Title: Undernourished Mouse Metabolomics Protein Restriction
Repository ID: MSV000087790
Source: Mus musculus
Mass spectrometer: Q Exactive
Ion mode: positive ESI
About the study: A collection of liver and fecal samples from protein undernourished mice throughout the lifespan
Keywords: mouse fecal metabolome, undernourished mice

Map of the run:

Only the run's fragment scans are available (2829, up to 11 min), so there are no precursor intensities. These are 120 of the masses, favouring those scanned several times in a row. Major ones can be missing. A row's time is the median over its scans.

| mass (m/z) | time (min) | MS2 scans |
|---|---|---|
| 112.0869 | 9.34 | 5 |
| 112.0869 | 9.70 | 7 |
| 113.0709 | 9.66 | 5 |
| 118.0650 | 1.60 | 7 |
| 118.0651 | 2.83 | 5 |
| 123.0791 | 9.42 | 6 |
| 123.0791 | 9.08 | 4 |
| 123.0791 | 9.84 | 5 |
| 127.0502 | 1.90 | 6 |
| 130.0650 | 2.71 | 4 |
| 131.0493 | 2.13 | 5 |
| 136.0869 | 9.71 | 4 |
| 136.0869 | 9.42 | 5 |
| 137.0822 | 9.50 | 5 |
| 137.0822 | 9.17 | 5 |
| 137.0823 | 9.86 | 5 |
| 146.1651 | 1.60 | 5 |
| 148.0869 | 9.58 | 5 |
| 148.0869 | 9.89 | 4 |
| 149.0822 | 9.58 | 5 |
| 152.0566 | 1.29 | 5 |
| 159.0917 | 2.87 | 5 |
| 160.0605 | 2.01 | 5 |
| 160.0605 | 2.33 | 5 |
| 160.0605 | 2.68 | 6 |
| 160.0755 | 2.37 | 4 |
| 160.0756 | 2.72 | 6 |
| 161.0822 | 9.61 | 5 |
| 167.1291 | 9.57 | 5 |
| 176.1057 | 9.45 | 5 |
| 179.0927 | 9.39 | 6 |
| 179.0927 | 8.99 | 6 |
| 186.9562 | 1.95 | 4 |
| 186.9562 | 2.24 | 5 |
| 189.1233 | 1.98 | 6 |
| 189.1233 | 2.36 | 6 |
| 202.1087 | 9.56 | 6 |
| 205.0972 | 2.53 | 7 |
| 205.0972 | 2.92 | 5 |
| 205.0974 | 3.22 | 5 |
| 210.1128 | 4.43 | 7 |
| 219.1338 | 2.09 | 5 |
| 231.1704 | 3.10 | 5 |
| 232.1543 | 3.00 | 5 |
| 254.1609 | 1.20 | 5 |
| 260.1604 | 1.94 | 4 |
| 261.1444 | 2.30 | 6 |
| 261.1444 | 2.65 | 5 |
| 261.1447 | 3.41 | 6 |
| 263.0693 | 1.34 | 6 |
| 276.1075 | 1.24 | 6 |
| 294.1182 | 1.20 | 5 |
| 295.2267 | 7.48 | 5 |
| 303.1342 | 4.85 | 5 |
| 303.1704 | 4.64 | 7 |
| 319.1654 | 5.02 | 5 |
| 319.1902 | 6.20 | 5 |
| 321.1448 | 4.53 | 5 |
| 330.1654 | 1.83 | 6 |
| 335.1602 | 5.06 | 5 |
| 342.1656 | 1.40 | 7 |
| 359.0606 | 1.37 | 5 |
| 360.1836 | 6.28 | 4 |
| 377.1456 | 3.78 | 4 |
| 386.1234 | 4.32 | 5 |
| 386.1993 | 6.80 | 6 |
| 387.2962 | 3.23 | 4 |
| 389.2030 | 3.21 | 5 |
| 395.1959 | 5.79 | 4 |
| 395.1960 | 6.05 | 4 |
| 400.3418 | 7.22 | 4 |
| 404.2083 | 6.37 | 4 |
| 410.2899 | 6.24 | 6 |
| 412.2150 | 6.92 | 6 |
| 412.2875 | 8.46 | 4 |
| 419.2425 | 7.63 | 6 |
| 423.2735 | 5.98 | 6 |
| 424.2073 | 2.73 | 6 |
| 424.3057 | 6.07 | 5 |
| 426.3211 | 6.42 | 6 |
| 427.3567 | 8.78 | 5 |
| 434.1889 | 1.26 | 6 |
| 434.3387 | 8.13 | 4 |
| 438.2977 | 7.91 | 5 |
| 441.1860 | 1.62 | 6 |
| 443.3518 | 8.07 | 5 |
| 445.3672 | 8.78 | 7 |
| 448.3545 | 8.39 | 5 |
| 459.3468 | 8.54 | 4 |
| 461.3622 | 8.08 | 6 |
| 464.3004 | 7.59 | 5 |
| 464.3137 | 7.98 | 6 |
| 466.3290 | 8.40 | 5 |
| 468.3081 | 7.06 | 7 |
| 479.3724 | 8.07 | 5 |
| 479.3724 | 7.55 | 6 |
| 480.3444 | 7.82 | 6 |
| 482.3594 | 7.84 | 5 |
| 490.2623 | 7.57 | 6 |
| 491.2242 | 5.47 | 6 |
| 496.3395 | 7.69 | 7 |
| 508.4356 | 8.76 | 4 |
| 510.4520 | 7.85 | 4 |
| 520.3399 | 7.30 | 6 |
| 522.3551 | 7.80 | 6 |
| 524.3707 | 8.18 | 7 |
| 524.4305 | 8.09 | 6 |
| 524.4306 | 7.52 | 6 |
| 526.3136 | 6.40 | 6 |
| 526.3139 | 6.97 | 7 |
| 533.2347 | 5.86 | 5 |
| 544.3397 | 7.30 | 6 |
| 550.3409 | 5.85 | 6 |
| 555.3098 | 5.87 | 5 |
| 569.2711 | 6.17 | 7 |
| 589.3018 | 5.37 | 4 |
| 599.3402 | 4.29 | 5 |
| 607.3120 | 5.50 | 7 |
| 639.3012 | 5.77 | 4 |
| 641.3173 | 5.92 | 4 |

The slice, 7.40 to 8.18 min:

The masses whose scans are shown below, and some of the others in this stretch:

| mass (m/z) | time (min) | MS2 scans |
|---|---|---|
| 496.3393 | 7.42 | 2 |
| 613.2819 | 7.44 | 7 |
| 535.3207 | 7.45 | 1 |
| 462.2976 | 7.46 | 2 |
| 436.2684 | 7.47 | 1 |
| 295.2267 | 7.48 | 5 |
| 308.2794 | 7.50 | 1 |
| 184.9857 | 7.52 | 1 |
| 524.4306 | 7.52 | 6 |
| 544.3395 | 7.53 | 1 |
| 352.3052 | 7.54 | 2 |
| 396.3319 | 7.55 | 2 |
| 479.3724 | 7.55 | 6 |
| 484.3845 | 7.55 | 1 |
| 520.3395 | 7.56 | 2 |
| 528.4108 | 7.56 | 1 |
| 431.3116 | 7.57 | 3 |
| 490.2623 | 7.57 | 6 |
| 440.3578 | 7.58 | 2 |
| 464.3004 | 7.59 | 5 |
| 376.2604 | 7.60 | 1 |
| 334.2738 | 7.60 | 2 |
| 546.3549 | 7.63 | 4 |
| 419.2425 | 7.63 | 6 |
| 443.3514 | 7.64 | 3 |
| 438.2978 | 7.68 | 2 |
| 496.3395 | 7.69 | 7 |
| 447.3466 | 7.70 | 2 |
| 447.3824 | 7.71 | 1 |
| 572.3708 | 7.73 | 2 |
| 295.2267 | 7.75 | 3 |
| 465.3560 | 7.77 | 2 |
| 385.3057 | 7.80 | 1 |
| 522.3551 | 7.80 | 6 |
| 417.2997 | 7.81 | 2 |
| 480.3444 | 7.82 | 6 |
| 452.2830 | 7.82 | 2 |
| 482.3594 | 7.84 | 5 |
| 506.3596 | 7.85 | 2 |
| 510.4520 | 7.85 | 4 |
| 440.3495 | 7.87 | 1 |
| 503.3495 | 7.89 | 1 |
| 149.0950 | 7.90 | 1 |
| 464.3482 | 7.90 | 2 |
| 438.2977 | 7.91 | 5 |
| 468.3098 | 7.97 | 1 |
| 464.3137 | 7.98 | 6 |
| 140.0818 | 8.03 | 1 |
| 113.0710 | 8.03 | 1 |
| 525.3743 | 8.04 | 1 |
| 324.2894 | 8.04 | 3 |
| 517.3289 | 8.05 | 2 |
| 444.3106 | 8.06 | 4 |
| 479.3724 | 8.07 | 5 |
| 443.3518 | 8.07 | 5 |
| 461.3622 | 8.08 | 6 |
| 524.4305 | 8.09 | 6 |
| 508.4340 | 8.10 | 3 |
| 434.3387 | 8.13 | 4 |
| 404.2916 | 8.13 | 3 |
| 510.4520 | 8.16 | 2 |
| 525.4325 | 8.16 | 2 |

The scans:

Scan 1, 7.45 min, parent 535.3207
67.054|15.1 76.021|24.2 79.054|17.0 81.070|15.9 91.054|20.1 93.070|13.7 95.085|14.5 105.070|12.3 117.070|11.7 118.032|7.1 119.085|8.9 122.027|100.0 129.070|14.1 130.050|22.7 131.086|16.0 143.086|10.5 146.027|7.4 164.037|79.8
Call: By mass alone: 143.086 C11H11+, 131.086 C10H11+, 130.050 C5H8NO3+, 129.070 C10H9+, 119.085 C9H11+, 117.070 C9H9+, 105.070 C8H9+, 95.085 C7H11+, 93.070 C7H9+, 91.054 C7H7+, 81.070 C6H9+, 79.054 C6H7+, 67.054 C5H7+. Candidate ion formulas, none certain: C29H47N2O5S+, score 0.15. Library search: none.

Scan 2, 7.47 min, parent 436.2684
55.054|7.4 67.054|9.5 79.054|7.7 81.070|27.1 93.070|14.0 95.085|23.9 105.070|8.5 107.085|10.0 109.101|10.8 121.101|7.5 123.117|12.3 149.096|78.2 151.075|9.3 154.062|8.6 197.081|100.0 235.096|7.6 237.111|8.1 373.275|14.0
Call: Likely formula C24H34O6 ([M+NH4]+, ion C24H38NO6+). Likely class: Prenol lipids.
Peak formulas, by exact mass: m/z 55.054 C4H7+; m/z 67.054 C5H7+; m/z 79.054 C6H7+; m/z 81.070 C6H9+; m/z 93.070 C7H9+; m/z 95.085 C7H11+; m/z 105.070 C8H9+; m/z 107.085 C8H11+; m/z 109.101 C8H13+; m/z 121.101 C9H13+; m/z 123.117 C9H15+; m/z 149.096 C10H13O+; m/z 151.075 C9H11O2+; m/z 197.081 C10H13O4+; m/z 235.096 C13H15O4+; m/z 237.111 C13H17O4+

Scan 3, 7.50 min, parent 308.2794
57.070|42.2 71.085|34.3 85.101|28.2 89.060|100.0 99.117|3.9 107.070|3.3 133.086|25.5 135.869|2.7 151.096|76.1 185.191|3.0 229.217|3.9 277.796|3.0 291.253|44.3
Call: Likely formula C16H34O4 ([M+NH4]+, ion C16H38NO4+). Likely class: Organooxygen compounds.
Peak formulas, by exact mass: m/z 57.070 C4H9+; m/z 71.085 C5H11+; m/z 85.101 C6H13+; m/z 151.096 C6H15O4+; m/z 291.253 C16H35O4+
Chance of each structure for C16H34O4 [M+NH4]+: 2-[2-(2-decoxyethoxy)ethoxy]ethanol, CCCCCCCCCCOCCOCCOCCO: 0.49; 2-[2-[2-(8-methylnonoxy)ethoxy]ethoxy]ethanol, CC(C)CCCCCCCOCCOCCOCCO: 0.14; 2-[2-[2-(3-methylnonoxy)ethoxy]ethoxy]ethanol, CCCCCCC(C)CCOCCOCCOCCO: 0.06; 2-[2-[2-(7-methylnonoxy)ethoxy]ethoxy]ethanol, CCC(C)CCCCCCOCCOCCOCCO: 0.04; not listed: 0.27

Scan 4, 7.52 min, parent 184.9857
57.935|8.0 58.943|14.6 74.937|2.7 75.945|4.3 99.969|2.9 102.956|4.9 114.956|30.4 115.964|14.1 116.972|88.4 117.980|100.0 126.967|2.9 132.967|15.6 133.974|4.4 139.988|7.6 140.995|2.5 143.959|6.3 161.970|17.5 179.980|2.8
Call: Likely inorganic or metal-containing ion.

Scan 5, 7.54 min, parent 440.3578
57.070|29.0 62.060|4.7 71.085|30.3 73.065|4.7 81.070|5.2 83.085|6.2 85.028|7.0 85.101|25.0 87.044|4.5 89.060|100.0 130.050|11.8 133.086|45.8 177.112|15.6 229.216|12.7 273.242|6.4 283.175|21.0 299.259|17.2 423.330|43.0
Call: [M+NH4]+ of C22H46O7; a weak lead is CCCCCCCCCCOCCOCCOCCOCCOCCOCCO or something close to it. Likely class: Organooxygen compounds.
Peak formulas, by exact mass: m/z 57.070 C4H9+; m/z 71.085 C5H11+; m/z 73.065 C4H9O+; m/z 81.070 C6H9+; m/z 83.085 C6H11+; m/z 85.028 C4H5O2+; m/z 85.101 C6H13+; m/z 87.044 C4H7O2+; m/z 89.060 C4H9O2+; m/z 133.086 C6H13O3+; m/z 177.112 C8H17O4+; m/z 229.216 C14H29O2+; m/z 283.175 C12H27O7+; m/z 423.330 C22H47O7+

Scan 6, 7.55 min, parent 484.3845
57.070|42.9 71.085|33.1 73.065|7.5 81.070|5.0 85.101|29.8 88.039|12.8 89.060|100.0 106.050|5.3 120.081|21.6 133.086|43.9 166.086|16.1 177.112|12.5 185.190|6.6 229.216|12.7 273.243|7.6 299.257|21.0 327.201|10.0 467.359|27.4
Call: The ion is C24H54NO8+. Likely class: Organooxygen compounds.
Peak formulas, by exact mass: m/z 57.070 C4H9+; m/z 71.085 C5H11+; m/z 73.065 C4H9O+; m/z 81.070 C6H9+; m/z 85.101 C6H13+; m/z 89.060 C4H9O2+; m/z 133.086 C6H13O3+; m/z 166.086 C9H12NO2+; m/z 177.112 C8H17O4+; m/z 185.190 C12H25O+; m/z 229.216 C14H29O2+; m/z 327.201 C14H31O8+; m/z 467.359 C24H51O8+

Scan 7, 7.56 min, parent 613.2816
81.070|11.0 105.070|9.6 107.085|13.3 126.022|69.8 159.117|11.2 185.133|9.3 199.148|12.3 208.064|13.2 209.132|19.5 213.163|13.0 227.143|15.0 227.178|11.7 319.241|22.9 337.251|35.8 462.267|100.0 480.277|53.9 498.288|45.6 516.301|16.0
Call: The ion is C26H49N2O10S2+. Likely class: Steroids and steroid derivatives.
Peak formulas, by exact mass: m/z 81.070 C6H9+; m/z 105.070 C8H9+; m/z 107.085 C8H11+; m/z 126.022 C2H8NO3S+; m/z 159.117 C12H15+; m/z 185.133 C14H17+; m/z 199.148 C15H19+; m/z 208.064 C7H14NO4S+; m/z 213.163 C16H21+; m/z 227.143 C16H19O+

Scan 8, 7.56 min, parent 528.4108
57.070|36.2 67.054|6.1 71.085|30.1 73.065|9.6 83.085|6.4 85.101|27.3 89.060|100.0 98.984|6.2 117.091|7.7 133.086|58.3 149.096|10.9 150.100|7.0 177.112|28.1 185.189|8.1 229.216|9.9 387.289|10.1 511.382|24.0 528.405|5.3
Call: [M+NH4]+ of C26H54O9; a weak lead is CCCCCCCCCCOCCOCCOCCOCCOCCOCCOCCOCCO or something close to it. Likely class: Organooxygen compounds.
Peak formulas, by exact mass: m/z 57.070 C4H9+; m/z 67.054 C5H7+; m/z 71.085 C5H11+; m/z 73.065 C4H9O+; m/z 83.085 C6H11+; m/z 85.101 C6H13+; m/z 89.060 C4H9O2+; m/z 117.091 C6H13O2+; m/z 133.086 C6H13O3+; m/z 149.096 C10H13O+; m/z 177.112 C8H17O4+; m/z 185.189 C12H25O+; m/z 229.216 C14H29O2+; m/z 511.382 C26H55O9+; m/z 528.405 C26H58NO9+ precursor

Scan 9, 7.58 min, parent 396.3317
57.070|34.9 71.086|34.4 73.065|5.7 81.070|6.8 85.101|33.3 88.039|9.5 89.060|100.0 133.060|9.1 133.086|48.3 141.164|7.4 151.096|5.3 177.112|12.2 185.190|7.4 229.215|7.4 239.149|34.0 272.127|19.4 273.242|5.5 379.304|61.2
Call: [M+NH4]+ of C20H42O6; a weak lead is 2-[2-[2-[2-(2-decoxyethoxy)ethoxy]ethoxy]ethoxy]ethanol, CCCCCCCCCCOCCOCCOCCOCCOCCO or something close to it. Likely class: Organooxygen compounds.
Peak formulas, by exact mass: m/z 57.070 C4H9+; m/z 71.086 C5H11+; m/z 73.065 C4H9O+; m/z 81.070 C6H9+; m/z 85.101 C6H13+; m/z 89.060 C4H9O2+; m/z 133.086 C6H13O3+; m/z 141.164 C10H21+; m/z 151.096 C6H15O4+; m/z 177.112 C8H17O4+; m/z 185.190 C12H25O+; m/z 239.149 C10H23O6+; m/z 379.304 C20H43O6+

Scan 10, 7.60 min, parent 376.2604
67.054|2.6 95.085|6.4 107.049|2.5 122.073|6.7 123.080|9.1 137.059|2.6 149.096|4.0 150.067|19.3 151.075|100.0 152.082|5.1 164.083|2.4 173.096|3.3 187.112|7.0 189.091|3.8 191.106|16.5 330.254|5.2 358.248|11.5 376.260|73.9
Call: Likely formula C21H33N3O3 ([M+H]+, ion C21H34N3O3+).
Peak formulas, by exact mass: m/z 95.085 C7H11+; m/z 123.080 C8H11O+; m/z 149.096 C10H13O+; m/z 150.067 C9H10O2+•; m/z 151.075 C9H11O2+; m/z 152.082 C7H10N3O+; m/z 187.112 C13H15O+; m/z 191.106 C12H15O2+; m/z 330.254 C20H32N3O+; m/z 358.248 C21H32N3O2+; m/z 376.260 C21H34N3O3+ precursor

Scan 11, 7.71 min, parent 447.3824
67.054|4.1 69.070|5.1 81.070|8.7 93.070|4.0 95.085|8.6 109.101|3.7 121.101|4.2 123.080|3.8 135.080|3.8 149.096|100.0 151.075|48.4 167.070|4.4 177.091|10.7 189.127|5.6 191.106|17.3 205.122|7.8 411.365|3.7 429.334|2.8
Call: Likely formula C29H50O3 ([M+H]+, ion C29H51O3+). Likely class: Prenol lipids.
Peak formulas, by exact mass: m/z 67.054 C5H7+; m/z 69.070 C5H9+; m/z 81.070 C6H9+; m/z 93.070 C7H9+; m/z 95.085 C7H11+; m/z 121.101 C9H13+; m/z 149.096 C10H13O+; m/z 151.075 C9H11O2+; m/z 167.070 C9H11O3+; m/z 177.091 C11H13O2+; m/z 189.127 C13H17O+; m/z 191.106 C12H15O2+; m/z 205.122 C13H17O2+

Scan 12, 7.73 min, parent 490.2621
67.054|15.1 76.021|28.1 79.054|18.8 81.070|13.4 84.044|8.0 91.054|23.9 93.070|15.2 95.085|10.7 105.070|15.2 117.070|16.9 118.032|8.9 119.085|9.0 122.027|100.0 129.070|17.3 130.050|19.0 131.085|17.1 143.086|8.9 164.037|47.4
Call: Candidate ion formulas, none certain: C27H40NO5S+, score 0.80. Assuming C27H40NO5S+: peaks explained: 164.037 C5H10NO3S+, 143.086 C11H11+, 131.085 C10H11+, 130.050 C5H8NO3+, 129.070 C10H9+, 122.027 C3H8NO2S+, 119.085 C9H11+, 118.032 C4H8NOS+, 117.070 C9H9+, 105.070 C8H9+, 95.085 C7H11+, 93.070 C7H9+, 91.054 C7H7+, 84.044 C4H6NO+, 81.070 C6H9+, 79.054 C6H7+, 76.021 C2H6NS+, 67.054 C5H7+. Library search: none.

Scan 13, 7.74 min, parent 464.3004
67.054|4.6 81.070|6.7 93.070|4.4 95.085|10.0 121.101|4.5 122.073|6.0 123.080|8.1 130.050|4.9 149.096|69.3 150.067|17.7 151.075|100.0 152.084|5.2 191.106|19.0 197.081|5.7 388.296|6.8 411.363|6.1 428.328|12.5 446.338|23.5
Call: Tentative composition C26H42NO6+.
Peak formulas, by exact mass: m/z 67.054 C5H7+; m/z 81.070 C6H9+; m/z 93.070 C7H9+; m/z 95.085 C7H11+; m/z 121.101 C9H13+; m/z 123.080 C8H11O+; m/z 149.096 C10H13O+; m/z 150.067 C9H10O2+•; m/z 151.075 C9H11O2+; m/z 191.106 C12H15O2+; m/z 197.081 C10H13O4+

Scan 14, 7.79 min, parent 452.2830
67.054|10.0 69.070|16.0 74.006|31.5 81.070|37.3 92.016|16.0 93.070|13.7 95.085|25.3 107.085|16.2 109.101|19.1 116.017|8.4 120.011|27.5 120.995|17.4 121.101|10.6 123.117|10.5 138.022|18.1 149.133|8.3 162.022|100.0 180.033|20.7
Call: Tentatively CC(=O)NC(CS(=O)CC=C(C)CCC=C(C)CCC=C(C)CCC=C(C)C)C(=O)O (C25H41NO4S, [M+H]+).
Peak formulas, by exact mass: m/z 67.054 C5H7+; m/z 69.070 C5H9+; m/z 74.006 C2H4NS+; m/z 81.070 C6H9+; m/z 92.016 C2H6NOS+; m/z 93.070 C7H9+; m/z 95.085 C7H11+; m/z 107.085 C8H11+; m/z 109.101 C8H13+; m/z 116.017 C4H6NOS+; m/z 120.011 C3H6NO2S+; m/z 120.995 C3H5O3S+; m/z 121.101 C9H13+; m/z 123.117 C9H15+; m/z 138.022 C3H8NO3S+; m/z 149.133 C11H17+; m/z 162.022 C5H8NO3S+; m/z 180.033 C5H10NO4S+
Chance of each structure for C25H41NO4S [M+H]+: CC(=O)NC(CS(=O)CC=C(C)CCC=C(C)CCC=C(C)CCC=C(C)C)C(=O)O: 0.53; not listed: 0.47

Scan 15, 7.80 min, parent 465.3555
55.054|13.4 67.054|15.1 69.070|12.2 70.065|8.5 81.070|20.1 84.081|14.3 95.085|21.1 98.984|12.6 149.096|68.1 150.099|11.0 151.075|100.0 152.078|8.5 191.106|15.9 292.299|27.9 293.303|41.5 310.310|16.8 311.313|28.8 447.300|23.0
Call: By mass alone: 149.096 C10H13O+, 95.085 C7H11+, 84.081 C5H10N+, 81.070 C6H9+, 70.065 C4H8N+, 69.070 C5H9+, 67.054 C5H7+, 55.054 C4H7+. Formula: undetermined. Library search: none.

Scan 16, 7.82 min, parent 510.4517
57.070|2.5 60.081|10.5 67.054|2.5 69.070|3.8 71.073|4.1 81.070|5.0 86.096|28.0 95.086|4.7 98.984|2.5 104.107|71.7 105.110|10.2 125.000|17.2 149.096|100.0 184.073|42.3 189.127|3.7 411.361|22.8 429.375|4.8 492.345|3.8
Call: By mass alone: 149.096 C10H13O+, 104.107 C5H14NO+, 86.096 C5H12N+, 81.070 C6H9+, 60.081 C3H10N+. Formula: undetermined. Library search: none.

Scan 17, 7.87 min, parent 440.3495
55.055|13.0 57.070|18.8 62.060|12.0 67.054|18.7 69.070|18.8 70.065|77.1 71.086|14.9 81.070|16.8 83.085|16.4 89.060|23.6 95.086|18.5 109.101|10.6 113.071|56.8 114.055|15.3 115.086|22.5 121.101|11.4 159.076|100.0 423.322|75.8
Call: Tentative composition C24H46N3O4+. This scan alone may not settle the call.
Peak formulas, by exact mass: m/z 55.055 C4H7+; m/z 57.070 C4H9+; m/z 62.060 C2H8NO+; m/z 67.054 C5H7+; m/z 69.070 C5H9+; m/z 70.065 C4H8N+; m/z 71.086 C5H11+; m/z 81.070 C6H9+; m/z 83.085 C6H11+; m/z 95.086 C7H11+; m/z 109.101 C8H13+; m/z 113.071 C5H9N2O+; m/z 114.055 C5H8NO2+; m/z 115.086 C5H11N2O+; m/z 121.101 C9H13+; m/z 159.076 C6H11N2O3+; m/z 423.322 C24H43N2O4+

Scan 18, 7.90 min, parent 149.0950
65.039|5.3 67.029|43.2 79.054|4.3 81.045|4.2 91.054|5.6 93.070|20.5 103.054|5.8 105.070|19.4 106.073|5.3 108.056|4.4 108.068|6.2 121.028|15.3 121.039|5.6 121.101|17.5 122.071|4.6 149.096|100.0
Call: Mass differences fit C2H6O to 103.054. By mass alone: 122.071 C6H8N3+, 121.101 C9H13+, 108.056 C5H6N3+, 105.070 C8H9+, 103.054 C8H7+, 93.070 C7H9+, 91.054 C7H7+, 81.045 C4H5N2+, 79.054 C6H7+, 65.039 C5H5+. Formula: undetermined. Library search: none.

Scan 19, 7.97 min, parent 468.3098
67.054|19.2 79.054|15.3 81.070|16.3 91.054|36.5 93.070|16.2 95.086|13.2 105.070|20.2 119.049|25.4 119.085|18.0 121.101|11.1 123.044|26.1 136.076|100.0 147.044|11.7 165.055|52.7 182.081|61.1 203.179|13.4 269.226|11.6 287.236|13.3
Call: Tentatively the lipid FA 20:4 amide of tyrosine (C29H41NO4, [M+H]+).
Peak formulas, by exact mass: m/z 67.054 C5H7+; m/z 79.054 C6H7+; m/z 81.070 C6H9+; m/z 91.054 C7H7+; m/z 93.070 C7H9+; m/z 95.086 C7H11+; m/z 105.070 C8H9+; m/z 119.049 C8H7O+; m/z 119.085 C9H11+; m/z 121.101 C9H13+; m/z 123.044 C7H7O2+; m/z 136.076 C8H10NO+; m/z 147.044 C9H7O2+; m/z 165.055 C9H9O3+; m/z 182.081 C9H12NO3+; m/z 203.179 C15H23+; m/z 269.226 C20H29+; m/z 287.236 C20H31O+

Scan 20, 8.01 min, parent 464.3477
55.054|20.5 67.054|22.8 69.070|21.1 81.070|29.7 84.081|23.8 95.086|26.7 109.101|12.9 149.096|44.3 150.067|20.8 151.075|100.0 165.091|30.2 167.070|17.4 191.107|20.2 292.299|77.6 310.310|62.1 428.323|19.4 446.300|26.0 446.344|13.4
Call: Candidate ion formulas, none certain: C26H46N3O4+, score 0.60. If right, neutral C26H45N3O4, [M+H]+. Assuming C26H46N3O4+: assigned product ions: 310.310 C20H40NO+, 292.299 C20H38N+, 191.107 C12H15O2+, 167.070 C9H11O3+, 165.091 C10H13O2+, 151.075 C9H11O2+, 149.096 C10H13O+, 109.101 C8H13+, 95.086 C7H11+, 84.081 C5H10N+, 81.070 C6H9+, 69.070 C5H9+, 67.054 C5H7+, 55.054 C4H7+. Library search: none.

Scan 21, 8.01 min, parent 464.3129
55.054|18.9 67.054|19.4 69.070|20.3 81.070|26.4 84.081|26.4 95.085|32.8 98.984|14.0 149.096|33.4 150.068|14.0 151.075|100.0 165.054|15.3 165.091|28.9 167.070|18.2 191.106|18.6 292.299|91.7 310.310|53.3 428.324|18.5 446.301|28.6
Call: Candidate ion formulas, none certain: C23H47NO6P+, score 0.87; C25H42N3O5+, score 0.10. If right, neutral C23H46NO6P, [M+H]+. Assuming C23H47NO6P+: assigned ions: 446.301 C23H45NO5P+, 310.310 C20H40NO+, 292.299 C20H38N+, 191.106 C12H15O2+, 167.070 C9H11O3+, 165.091 C10H13O2+, 165.054 C9H9O3+, 151.075 C9H11O2+, 149.096 C10H13O+, 98.984 H4O4P+, 95.085 C7H11+, 84.081 C5H10N+, 81.070 C6H9+, 69.070 C5H9+, 67.054 C5H7+, 55.054 C4H7+. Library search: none.

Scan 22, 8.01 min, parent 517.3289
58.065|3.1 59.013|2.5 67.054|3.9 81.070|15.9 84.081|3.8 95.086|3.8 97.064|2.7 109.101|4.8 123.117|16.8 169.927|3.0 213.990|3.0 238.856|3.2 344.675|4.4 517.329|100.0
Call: By mass alone: 123.117 C9H15+, 109.101 C8H13+, 97.064 C6H9O+, 95.086 C7H11+, 84.081 C5H10N+, 81.070 C6H9+, 67.054 C5H7+, 59.013 C2H3O2+, 58.065 C3H8N+. Candidate ion formulas, none certain: C29H45N2O6+, score 0.09. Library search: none.

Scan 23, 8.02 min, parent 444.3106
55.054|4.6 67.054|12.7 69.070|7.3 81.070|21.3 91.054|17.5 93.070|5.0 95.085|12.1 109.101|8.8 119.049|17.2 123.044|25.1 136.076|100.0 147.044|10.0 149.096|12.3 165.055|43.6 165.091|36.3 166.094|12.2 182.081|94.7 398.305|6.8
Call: Tentatively the lipid FA 18:2 amide of tyrosine (C27H41NO4, [M+H]+).
Peak formulas, by exact mass: m/z 55.054 C4H7+; m/z 67.054 C5H7+; m/z 69.070 C5H9+; m/z 81.070 C6H9+; m/z 91.054 C7H7+; m/z 93.070 C7H9+; m/z 95.085 C7H11+; m/z 109.101 C8H13+; m/z 119.049 C8H7O+; m/z 123.044 C7H7O2+; m/z 136.076 C8H10NO+; m/z 147.044 C9H7O2+; m/z 149.096 C10H13O+; m/z 165.055 C9H9O3+; m/z 165.091 C10H13O2+; m/z 182.081 C9H12NO3+; m/z 398.305 C26H40NO2+

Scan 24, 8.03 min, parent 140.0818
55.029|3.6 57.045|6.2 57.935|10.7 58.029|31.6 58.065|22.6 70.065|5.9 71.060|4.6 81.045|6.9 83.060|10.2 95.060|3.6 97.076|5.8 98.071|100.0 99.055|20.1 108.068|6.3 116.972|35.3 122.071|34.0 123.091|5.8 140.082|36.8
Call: Likely formula C6H9N3O ([M+H]+, ion C6H10N3O+).
Peak formulas, by exact mass: m/z 57.045 C2H5N2+; m/z 58.029 C2H4NO+; m/z 58.065 C3H8N+; m/z 70.065 C4H8N+; m/z 71.060 C3H7N2+; m/z 81.045 C4H5N2+; m/z 83.060 C4H7N2+; m/z 97.076 C5H9N2+; m/z 98.071 C4H8N3+; m/z 99.055 C4H7N2O+; m/z 122.071 C6H8N3+; m/z 140.082 C6H10N3O+ precursor

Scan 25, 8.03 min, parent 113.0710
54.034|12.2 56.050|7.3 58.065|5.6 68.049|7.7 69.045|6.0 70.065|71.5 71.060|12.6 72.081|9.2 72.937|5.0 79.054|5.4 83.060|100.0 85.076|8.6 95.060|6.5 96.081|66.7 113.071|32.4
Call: Likely formula C5H8N2O ([M+H]+, ion C5H9N2O+).
Peak formulas, by exact mass: m/z 54.034 C3H4N+; m/z 56.050 C3H6N+; m/z 58.065 C3H8N+; m/z 68.049 C4H6N+; m/z 69.045 C3H5N2+; m/z 70.065 C4H8N+; m/z 71.060 C3H7N2+; m/z 83.060 C4H7N2+; m/z 85.076 C4H9N2+; m/z 95.060 C5H7N2+; m/z 113.071 C5H9N2O+ precursor

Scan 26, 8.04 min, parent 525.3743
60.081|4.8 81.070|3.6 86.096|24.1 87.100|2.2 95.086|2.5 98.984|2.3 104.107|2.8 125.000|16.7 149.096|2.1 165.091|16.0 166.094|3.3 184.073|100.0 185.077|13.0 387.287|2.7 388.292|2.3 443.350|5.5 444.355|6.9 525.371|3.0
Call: The ion is C26H55NO7P+. Likely class: Glycerophospholipids. What was isolated is the M+1 isotope of that ion.

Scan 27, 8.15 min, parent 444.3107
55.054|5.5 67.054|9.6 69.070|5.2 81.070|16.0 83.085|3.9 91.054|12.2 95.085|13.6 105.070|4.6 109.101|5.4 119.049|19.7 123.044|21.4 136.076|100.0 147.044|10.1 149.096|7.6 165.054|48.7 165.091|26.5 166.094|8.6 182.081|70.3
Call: Tentatively the lipid FA 18:2 amide of tyrosine (C27H41NO4, [M+H]+).
Peak formulas, by exact mass: m/z 55.054 C4H7+; m/z 67.054 C5H7+; m/z 69.070 C5H9+; m/z 81.070 C6H9+; m/z 91.054 C7H7+; m/z 95.085 C7H11+; m/z 105.070 C8H9+; m/z 109.101 C8H13+; m/z 119.049 C8H7O+; m/z 123.044 C7H7O2+; m/z 136.076 C8H10NO+; m/z 147.044 C9H7O2+; m/z 149.096 C10H13O+; m/z 165.054 C9H9O3+; m/z 165.091 C10H13O2+; m/z 182.081 C9H12NO3+

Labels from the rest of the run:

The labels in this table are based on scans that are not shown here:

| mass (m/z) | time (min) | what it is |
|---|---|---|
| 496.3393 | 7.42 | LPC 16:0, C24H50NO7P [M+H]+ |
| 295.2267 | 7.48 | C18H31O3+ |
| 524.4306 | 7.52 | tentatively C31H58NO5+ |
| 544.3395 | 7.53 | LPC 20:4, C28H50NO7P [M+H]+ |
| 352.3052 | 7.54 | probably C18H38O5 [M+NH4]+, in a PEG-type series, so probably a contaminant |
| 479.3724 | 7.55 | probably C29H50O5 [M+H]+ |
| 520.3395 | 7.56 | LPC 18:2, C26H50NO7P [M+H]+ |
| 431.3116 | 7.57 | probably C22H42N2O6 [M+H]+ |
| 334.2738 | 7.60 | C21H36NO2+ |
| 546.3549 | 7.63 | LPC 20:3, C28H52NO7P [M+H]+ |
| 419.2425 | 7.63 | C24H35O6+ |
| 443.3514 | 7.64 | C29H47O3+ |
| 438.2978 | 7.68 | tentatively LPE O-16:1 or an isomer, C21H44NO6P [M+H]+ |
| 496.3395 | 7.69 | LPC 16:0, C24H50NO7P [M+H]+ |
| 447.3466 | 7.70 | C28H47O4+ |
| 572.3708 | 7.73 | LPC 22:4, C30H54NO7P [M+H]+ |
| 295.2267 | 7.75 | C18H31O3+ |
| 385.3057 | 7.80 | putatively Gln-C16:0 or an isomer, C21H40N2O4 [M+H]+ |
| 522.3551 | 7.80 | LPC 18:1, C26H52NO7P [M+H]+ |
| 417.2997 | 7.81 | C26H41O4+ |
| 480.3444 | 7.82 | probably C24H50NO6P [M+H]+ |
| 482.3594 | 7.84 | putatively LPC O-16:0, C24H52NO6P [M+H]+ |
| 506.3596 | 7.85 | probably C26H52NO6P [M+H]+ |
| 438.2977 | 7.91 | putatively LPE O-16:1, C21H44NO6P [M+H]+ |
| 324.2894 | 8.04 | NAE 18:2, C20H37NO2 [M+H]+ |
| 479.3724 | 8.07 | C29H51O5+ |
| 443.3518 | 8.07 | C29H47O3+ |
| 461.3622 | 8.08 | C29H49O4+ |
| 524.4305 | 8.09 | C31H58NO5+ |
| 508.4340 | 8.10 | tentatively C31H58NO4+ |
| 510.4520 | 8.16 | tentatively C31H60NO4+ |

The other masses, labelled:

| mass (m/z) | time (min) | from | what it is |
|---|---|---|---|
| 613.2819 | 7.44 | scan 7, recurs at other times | C26H49N2O10S2+ (perhaps background, or a peak's tail) |
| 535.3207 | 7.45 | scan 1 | unknown |
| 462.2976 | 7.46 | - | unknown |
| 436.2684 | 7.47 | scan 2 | probably C24H34O6 [M+NH4]+ |
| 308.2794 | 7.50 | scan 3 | probably C16H34O4 [M+NH4]+, in a PEG-type series, so probably a contaminant |
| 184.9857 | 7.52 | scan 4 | probably an inorganic or metal-containing ion |
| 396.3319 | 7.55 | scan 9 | tentatively 2-[2-[2-[2-(2-decoxyethoxy)ethoxy]ethoxy]ethoxy]ethanol or an isomer, C20H42O6 [M+NH4]+, usually a lab contaminant |
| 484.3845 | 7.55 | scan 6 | C24H54NO8+, in a PEG-type series, so probably a contaminant |
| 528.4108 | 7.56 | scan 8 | tentatively CCCCCCCCCCOCCOCCOCCOCCOCCOCCOCCOCCO or an isomer, C26H54O9 [M+NH4]+, usually a lab contaminant |
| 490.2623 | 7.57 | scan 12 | unknown |
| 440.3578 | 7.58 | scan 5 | tentatively CCCCCCCCCCOCCOCCOCCOCCOCCOCCO or an isomer, C22H46O7 [M+NH4]+, usually a lab contaminant |
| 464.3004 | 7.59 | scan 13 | tentatively C26H42NO6+ |
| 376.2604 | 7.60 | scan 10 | probably C21H33N3O3 [M+H]+ |
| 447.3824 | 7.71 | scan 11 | probably C29H50O3 [M+H]+ |
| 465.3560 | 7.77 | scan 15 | unknown |
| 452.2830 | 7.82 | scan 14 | tentatively CC(=O)NC(CS(=O)CC=C(C)CCC=C(C)CCC=C(C)CCC=C(C)C)C(=O)O, C25H41NO4S [M+H]+ |
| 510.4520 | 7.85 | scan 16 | unknown |
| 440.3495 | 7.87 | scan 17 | tentatively C24H46N3O4+ |
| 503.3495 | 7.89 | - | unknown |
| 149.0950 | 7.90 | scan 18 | unknown |
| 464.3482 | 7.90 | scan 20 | unknown |
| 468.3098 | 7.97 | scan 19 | tentatively FA 20:4 amide of tyrosine, C29H41NO4 [M+H]+ |
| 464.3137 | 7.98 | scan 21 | unknown |
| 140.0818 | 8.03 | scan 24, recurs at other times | probably C6H9N3O [M+H]+ (perhaps background, or a peak's tail) |
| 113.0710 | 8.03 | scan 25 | probably C5H8N2O [M+H]+ |
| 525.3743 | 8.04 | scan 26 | perhaps an isotope peak of C26H55NO7P+ |
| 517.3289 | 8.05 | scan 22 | unknown |
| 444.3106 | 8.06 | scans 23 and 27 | tentatively FA 18:2 amide of tyrosine, C27H41NO4 [M+H]+ |
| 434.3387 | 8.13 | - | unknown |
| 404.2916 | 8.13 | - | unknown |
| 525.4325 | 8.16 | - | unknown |